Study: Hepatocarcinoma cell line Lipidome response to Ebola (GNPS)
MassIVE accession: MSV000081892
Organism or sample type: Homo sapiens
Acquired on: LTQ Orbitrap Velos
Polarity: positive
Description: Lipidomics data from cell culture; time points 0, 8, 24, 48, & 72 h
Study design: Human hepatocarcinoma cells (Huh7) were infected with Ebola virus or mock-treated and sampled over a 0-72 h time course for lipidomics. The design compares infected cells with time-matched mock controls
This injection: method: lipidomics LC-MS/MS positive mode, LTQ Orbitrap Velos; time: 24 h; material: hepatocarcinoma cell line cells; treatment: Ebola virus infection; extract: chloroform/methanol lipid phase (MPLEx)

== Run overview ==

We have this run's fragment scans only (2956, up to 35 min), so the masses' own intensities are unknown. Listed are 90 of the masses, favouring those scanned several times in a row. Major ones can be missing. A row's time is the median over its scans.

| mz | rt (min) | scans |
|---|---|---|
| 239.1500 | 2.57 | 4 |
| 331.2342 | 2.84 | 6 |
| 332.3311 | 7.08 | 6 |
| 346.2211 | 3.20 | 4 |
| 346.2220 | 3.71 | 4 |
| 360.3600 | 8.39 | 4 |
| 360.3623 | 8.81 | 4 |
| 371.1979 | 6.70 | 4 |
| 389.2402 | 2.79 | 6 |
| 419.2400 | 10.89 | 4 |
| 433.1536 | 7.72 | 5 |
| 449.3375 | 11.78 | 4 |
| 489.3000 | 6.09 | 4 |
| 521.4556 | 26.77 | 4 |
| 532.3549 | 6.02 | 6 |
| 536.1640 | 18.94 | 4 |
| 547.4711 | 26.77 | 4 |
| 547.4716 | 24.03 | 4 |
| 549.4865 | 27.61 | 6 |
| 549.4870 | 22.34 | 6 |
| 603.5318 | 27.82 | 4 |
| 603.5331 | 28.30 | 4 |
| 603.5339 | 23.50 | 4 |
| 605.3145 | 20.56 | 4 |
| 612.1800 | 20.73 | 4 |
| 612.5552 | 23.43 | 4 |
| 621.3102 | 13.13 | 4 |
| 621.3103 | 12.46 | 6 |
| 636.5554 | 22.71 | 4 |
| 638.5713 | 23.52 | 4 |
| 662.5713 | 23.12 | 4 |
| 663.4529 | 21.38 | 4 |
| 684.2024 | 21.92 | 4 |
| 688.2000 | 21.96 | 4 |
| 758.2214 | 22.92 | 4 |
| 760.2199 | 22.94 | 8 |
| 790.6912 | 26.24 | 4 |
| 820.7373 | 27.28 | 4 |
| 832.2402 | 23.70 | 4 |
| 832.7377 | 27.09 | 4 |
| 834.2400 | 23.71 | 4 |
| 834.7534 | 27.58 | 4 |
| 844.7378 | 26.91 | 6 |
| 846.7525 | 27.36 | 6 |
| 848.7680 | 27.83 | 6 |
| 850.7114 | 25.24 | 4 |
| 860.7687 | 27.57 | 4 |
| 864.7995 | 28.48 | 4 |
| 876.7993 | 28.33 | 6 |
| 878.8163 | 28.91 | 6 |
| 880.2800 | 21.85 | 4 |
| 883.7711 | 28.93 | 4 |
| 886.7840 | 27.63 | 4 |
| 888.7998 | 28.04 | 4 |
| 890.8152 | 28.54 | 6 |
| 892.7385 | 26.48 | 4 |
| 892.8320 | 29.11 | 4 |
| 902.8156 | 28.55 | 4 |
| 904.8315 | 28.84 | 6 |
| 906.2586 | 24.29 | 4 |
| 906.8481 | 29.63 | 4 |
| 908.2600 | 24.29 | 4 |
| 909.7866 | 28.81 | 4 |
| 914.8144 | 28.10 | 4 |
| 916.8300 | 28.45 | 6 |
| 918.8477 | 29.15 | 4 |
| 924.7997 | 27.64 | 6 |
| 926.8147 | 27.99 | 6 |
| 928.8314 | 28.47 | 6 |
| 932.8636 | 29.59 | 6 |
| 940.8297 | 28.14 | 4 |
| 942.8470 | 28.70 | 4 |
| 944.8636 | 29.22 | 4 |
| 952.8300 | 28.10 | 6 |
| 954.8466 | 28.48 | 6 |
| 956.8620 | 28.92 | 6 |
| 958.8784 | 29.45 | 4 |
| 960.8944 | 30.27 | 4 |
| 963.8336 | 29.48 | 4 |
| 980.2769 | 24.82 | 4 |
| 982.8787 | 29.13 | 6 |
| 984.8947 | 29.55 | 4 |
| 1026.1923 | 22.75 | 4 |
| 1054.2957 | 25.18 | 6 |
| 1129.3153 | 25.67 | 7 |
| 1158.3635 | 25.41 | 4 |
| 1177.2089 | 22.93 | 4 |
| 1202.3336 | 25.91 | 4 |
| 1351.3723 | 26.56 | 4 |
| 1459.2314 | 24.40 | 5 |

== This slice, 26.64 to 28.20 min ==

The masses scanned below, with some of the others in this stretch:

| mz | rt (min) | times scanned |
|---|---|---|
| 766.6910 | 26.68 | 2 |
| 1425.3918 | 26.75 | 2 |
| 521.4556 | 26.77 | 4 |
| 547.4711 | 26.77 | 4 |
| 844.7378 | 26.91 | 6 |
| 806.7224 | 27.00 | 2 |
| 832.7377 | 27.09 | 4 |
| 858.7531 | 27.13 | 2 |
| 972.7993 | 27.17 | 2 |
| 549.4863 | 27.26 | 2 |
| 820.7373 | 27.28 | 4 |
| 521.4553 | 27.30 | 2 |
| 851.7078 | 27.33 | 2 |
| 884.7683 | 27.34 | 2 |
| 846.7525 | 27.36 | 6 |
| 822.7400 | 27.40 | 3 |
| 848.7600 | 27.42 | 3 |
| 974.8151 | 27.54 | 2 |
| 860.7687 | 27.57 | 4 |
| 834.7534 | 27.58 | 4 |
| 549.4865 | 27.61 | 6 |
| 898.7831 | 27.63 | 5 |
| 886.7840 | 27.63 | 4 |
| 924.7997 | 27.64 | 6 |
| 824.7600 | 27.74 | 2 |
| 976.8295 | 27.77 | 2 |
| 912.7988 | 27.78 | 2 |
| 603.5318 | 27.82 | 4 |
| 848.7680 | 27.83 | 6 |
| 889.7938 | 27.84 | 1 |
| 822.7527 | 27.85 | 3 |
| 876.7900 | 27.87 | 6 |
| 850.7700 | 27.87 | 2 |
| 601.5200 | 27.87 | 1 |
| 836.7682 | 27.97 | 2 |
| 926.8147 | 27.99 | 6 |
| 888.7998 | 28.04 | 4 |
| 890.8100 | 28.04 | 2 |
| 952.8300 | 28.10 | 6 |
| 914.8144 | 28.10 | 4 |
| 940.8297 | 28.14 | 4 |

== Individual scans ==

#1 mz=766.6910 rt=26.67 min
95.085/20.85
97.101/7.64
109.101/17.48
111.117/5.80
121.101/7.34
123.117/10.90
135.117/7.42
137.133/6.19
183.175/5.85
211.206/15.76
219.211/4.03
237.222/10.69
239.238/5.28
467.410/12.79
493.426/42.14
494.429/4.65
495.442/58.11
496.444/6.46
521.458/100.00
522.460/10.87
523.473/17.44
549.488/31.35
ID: Level 3: TG 44:1 | C47H88O6 | [M+NH4]+. Only the total of carbons and double bonds is known.
Peak assignments: 95.085 C7H11+; 97.101 C7H13+; 109.101 C8H13+; 111.117 C8H15+; 121.101 C9H13+; 123.117 C9H15+; 135.117 C10H15+; 137.133 C10H17+; 183.175 C12H23O+; 211.206 C14H27O+; 219.211 C16H27+; 237.222 C16H29O+; 239.238 C16H31O+; 467.410 C29H55O4+; 493.426 C31H57O4+; 495.442 C31H59O4+; 521.458 C33H61O4+; 523.473 C33H63O4+; 549.488 C35H65O4+

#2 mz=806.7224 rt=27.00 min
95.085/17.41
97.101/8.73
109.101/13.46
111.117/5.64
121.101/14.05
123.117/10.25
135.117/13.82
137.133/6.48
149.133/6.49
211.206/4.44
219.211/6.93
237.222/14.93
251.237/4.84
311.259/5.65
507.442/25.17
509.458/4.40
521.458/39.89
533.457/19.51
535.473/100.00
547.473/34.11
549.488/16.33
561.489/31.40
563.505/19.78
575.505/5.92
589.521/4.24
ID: Level 3: TG 47:2 | C50H92O6 | [M+NH4]+.
Peak assignments: 95.085 C7H11+; 97.101 C7H13+; 109.101 C8H13+; 111.117 C8H15+; 121.101 C9H13+; 123.117 C9H15+; 135.117 C10H15+; 137.133 C10H17+; 149.133 C11H17+; 211.206 C14H27O+; 219.211 C16H27+; 237.222 C16H29O+; 251.237 C17H31O+; 311.259 C19H35O3+; 507.442 C32H59O4+; 509.458 C32H61O4+; 521.458 C33H61O4+; 533.457 C34H61O4+; 535.473 C34H63O4+; 547.473 C35H63O4+; 549.488 C35H65O4+; 561.489 C36H65O4+; 563.505 C36H67O4+; 575.505 C37H67O4+; 589.521 C38H69O4+

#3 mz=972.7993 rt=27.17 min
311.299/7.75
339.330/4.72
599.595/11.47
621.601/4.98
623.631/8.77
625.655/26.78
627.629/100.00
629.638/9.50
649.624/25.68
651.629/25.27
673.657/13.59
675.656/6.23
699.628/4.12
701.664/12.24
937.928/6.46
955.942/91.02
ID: Tentative composition C63H106NO6+. Estimated probability 0.87. Likely class: Glycerolipids.
Peak assignments: 625.655 C44H83N+•; 627.629 C40H83O4+; 651.629 C42H83O4+; 699.628 C46H83O4+; 701.664 C43H89O6+

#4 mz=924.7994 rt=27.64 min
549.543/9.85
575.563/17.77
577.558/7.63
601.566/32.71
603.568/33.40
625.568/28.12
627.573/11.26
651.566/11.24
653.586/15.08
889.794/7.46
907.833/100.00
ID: Tentative composition C59H106NO6+.

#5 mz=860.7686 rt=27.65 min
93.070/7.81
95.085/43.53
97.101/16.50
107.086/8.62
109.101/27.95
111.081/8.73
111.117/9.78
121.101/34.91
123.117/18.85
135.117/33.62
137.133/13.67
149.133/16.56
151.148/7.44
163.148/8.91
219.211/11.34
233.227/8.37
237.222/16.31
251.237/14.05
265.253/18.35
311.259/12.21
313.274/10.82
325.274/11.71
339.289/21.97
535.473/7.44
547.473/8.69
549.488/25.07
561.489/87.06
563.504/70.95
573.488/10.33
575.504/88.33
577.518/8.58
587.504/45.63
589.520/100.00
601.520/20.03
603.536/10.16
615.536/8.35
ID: [M+NH4]+ of TG 51:3, C54H98O6 (rule-based lipid annotation).
Peak assignments: 93.070 C7H9+; 95.085 C7H11+; 97.101 C7H13+; 107.086 C8H11+; 109.101 C8H13+; 111.081 C7H11O+; 111.117 C8H15+; 121.101 C9H13+; 123.117 C9H15+; 135.117 C10H15+; 137.133 C10H17+; 149.133 C11H17+; 151.148 C11H19+; 163.148 C12H19+; 219.211 C16H27+; 233.227 C17H29+; 237.222 C16H29O+; 251.237 C17H31O+; 265.253 C18H33O+; 311.259 C19H35O3+; 313.274 C19H37O3+; 325.274 C20H37O3+; 339.289 C21H39O3+; 535.473 C34H63O4+; 547.473 C35H63O4+; 549.488 C35H65O4+; 561.489 C36H65O4+; 563.504 C36H67O4+; 573.488 C37H65O4+; 575.504 C37H67O4+; 577.518 C37H69O4+; 587.504 C38H67O4+; 589.520 C38H69O4+; 601.520 C39H69O4+; 603.536 C39H71O4+; 615.536 C40H71O4+

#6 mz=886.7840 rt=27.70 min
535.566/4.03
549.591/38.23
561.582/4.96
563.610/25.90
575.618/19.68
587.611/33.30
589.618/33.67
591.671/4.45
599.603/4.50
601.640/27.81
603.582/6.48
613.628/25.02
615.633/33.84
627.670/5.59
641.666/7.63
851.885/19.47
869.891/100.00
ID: Tentative composition C56H104NO6+.

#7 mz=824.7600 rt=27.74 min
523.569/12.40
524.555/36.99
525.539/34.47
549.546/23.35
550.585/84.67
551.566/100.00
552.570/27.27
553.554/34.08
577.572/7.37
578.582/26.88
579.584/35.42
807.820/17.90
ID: Tentative composition C51H100NO6+. The selected precursor is its M+2 isotope peak.

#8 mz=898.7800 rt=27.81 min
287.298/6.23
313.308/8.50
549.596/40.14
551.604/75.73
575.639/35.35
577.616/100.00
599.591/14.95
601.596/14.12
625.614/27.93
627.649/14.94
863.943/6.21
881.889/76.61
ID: Tentative composition C57H104NO6+. This scan alone may not settle the call. Estimated probability 0.86.
Peak assignments: 549.596 C38H77O+; 625.614 C40H81O4+

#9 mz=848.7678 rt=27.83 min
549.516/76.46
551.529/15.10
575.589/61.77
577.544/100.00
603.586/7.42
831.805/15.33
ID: The ion is C53H102NO6+. This scan alone may not settle the call.

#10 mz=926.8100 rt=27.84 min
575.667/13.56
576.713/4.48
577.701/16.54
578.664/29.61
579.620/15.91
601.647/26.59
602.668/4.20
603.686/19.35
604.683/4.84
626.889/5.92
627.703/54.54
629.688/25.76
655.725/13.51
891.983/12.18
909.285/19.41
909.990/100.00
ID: Tentative composition C59H106NO6+. The selected precursor is its M+2 isotope peak.

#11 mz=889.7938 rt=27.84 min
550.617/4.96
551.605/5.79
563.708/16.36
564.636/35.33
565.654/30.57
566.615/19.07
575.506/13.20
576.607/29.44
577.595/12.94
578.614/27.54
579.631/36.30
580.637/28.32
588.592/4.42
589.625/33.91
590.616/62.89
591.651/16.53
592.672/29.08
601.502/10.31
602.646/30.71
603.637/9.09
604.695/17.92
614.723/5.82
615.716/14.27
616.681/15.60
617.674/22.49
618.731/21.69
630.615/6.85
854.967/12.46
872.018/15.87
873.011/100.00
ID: Tentative composition C55H105N2O6+. This ion alone may not settle the call.

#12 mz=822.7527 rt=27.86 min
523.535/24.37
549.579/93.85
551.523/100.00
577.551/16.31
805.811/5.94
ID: Tentative composition C51H100NO6+. This scan alone may not settle the call.

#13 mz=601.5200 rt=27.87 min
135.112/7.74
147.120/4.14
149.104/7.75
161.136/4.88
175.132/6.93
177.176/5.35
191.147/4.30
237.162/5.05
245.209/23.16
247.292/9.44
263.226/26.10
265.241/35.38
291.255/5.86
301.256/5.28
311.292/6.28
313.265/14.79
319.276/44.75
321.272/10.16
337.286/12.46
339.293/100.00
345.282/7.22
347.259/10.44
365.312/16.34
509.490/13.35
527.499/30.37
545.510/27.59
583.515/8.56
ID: Tentative composition C39H69O4+. This scan alone may not settle the call.

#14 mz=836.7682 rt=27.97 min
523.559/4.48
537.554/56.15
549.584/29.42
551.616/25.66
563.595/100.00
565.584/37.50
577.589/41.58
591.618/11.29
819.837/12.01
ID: The ion is C52H102NO6+. This scan alone may not settle the call.

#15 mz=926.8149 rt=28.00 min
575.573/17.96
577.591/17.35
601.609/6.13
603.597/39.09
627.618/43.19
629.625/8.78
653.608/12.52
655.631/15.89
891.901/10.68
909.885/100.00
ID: Tentative composition C59H108NO6+. This scan alone may not settle the call.

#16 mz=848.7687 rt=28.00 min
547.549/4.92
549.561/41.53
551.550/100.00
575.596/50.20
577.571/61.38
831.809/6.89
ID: The ion is C53H102NO6+. This scan alone may not settle the call.

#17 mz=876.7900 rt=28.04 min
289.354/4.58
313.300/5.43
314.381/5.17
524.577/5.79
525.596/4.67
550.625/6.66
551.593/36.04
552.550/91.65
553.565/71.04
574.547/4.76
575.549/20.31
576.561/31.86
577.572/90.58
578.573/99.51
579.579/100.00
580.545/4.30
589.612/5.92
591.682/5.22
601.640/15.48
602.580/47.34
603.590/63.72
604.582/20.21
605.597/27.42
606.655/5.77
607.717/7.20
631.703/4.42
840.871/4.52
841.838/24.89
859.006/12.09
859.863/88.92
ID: Tentative composition C55H104NO6+. The selected precursor is its M+2 isotope peak.

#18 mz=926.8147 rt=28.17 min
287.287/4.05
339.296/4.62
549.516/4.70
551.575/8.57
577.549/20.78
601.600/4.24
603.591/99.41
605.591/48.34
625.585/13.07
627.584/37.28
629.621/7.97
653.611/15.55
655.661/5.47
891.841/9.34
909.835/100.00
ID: The ion is C59H108NO6+. This scan alone may not settle the call.

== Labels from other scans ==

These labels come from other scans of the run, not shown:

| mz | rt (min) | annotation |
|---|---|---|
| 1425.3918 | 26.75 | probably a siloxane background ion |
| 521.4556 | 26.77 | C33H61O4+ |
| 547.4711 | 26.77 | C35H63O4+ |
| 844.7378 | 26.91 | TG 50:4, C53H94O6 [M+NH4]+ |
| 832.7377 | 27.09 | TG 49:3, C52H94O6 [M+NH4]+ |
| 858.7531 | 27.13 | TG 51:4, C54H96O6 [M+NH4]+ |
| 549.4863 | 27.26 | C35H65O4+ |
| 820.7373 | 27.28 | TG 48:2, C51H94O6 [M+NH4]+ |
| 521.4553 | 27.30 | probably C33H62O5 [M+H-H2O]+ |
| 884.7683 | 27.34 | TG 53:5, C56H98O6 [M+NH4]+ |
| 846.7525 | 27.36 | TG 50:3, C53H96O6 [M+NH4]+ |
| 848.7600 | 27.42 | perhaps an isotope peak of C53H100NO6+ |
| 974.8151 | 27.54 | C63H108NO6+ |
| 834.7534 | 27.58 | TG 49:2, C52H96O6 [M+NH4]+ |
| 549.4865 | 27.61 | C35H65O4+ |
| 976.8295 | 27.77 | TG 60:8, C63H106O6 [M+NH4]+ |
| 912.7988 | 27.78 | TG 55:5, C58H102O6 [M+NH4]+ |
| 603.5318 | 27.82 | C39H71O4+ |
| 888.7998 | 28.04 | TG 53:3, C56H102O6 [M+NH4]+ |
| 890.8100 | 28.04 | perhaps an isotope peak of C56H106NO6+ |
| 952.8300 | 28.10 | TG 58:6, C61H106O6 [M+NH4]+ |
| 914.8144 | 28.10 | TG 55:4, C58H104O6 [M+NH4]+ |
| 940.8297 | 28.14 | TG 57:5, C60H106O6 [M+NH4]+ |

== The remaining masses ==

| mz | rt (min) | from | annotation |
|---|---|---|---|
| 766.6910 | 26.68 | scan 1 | TG 44:1, C47H88O6 [M+NH4]+ |
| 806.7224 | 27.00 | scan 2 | TG 47:2, C50H92O6 [M+NH4]+ |
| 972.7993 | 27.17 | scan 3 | tentatively C63H106NO6+ |
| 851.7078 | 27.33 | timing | probably [M+Na]+ of the molecule that gives 846.7525 (TG 50:3) |
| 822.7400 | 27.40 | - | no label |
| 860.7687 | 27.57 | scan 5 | TG 51:3, C54H98O6 [M+NH4]+ |
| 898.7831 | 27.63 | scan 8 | tentatively C57H104NO6+ |
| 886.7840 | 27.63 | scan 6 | tentatively C56H104NO6+ |
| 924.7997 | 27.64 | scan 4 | tentatively C59H106NO6+ |
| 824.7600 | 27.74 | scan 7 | perhaps an isotope peak of C51H100NO6+ |
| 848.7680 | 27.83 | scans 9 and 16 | probably C53H102NO6+ |
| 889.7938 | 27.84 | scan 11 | tentatively C55H105N2O6+ |
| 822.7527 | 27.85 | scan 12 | tentatively C51H100NO6+ |
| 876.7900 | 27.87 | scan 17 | perhaps an isotope peak of C55H104NO6+ |
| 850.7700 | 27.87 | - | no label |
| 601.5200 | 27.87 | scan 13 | tentatively C39H69O4+ |
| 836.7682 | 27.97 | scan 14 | probably C52H102NO6+ |
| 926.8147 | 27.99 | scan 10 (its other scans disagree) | perhaps an isotope peak of C59H106NO6+ |

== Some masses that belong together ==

- At 27.36 min, 2 masses probably come from one molecule, TG 50:3 (C53H96O6): 846.7525 [M+NH4]+ and 851.7078 [M+Na]+.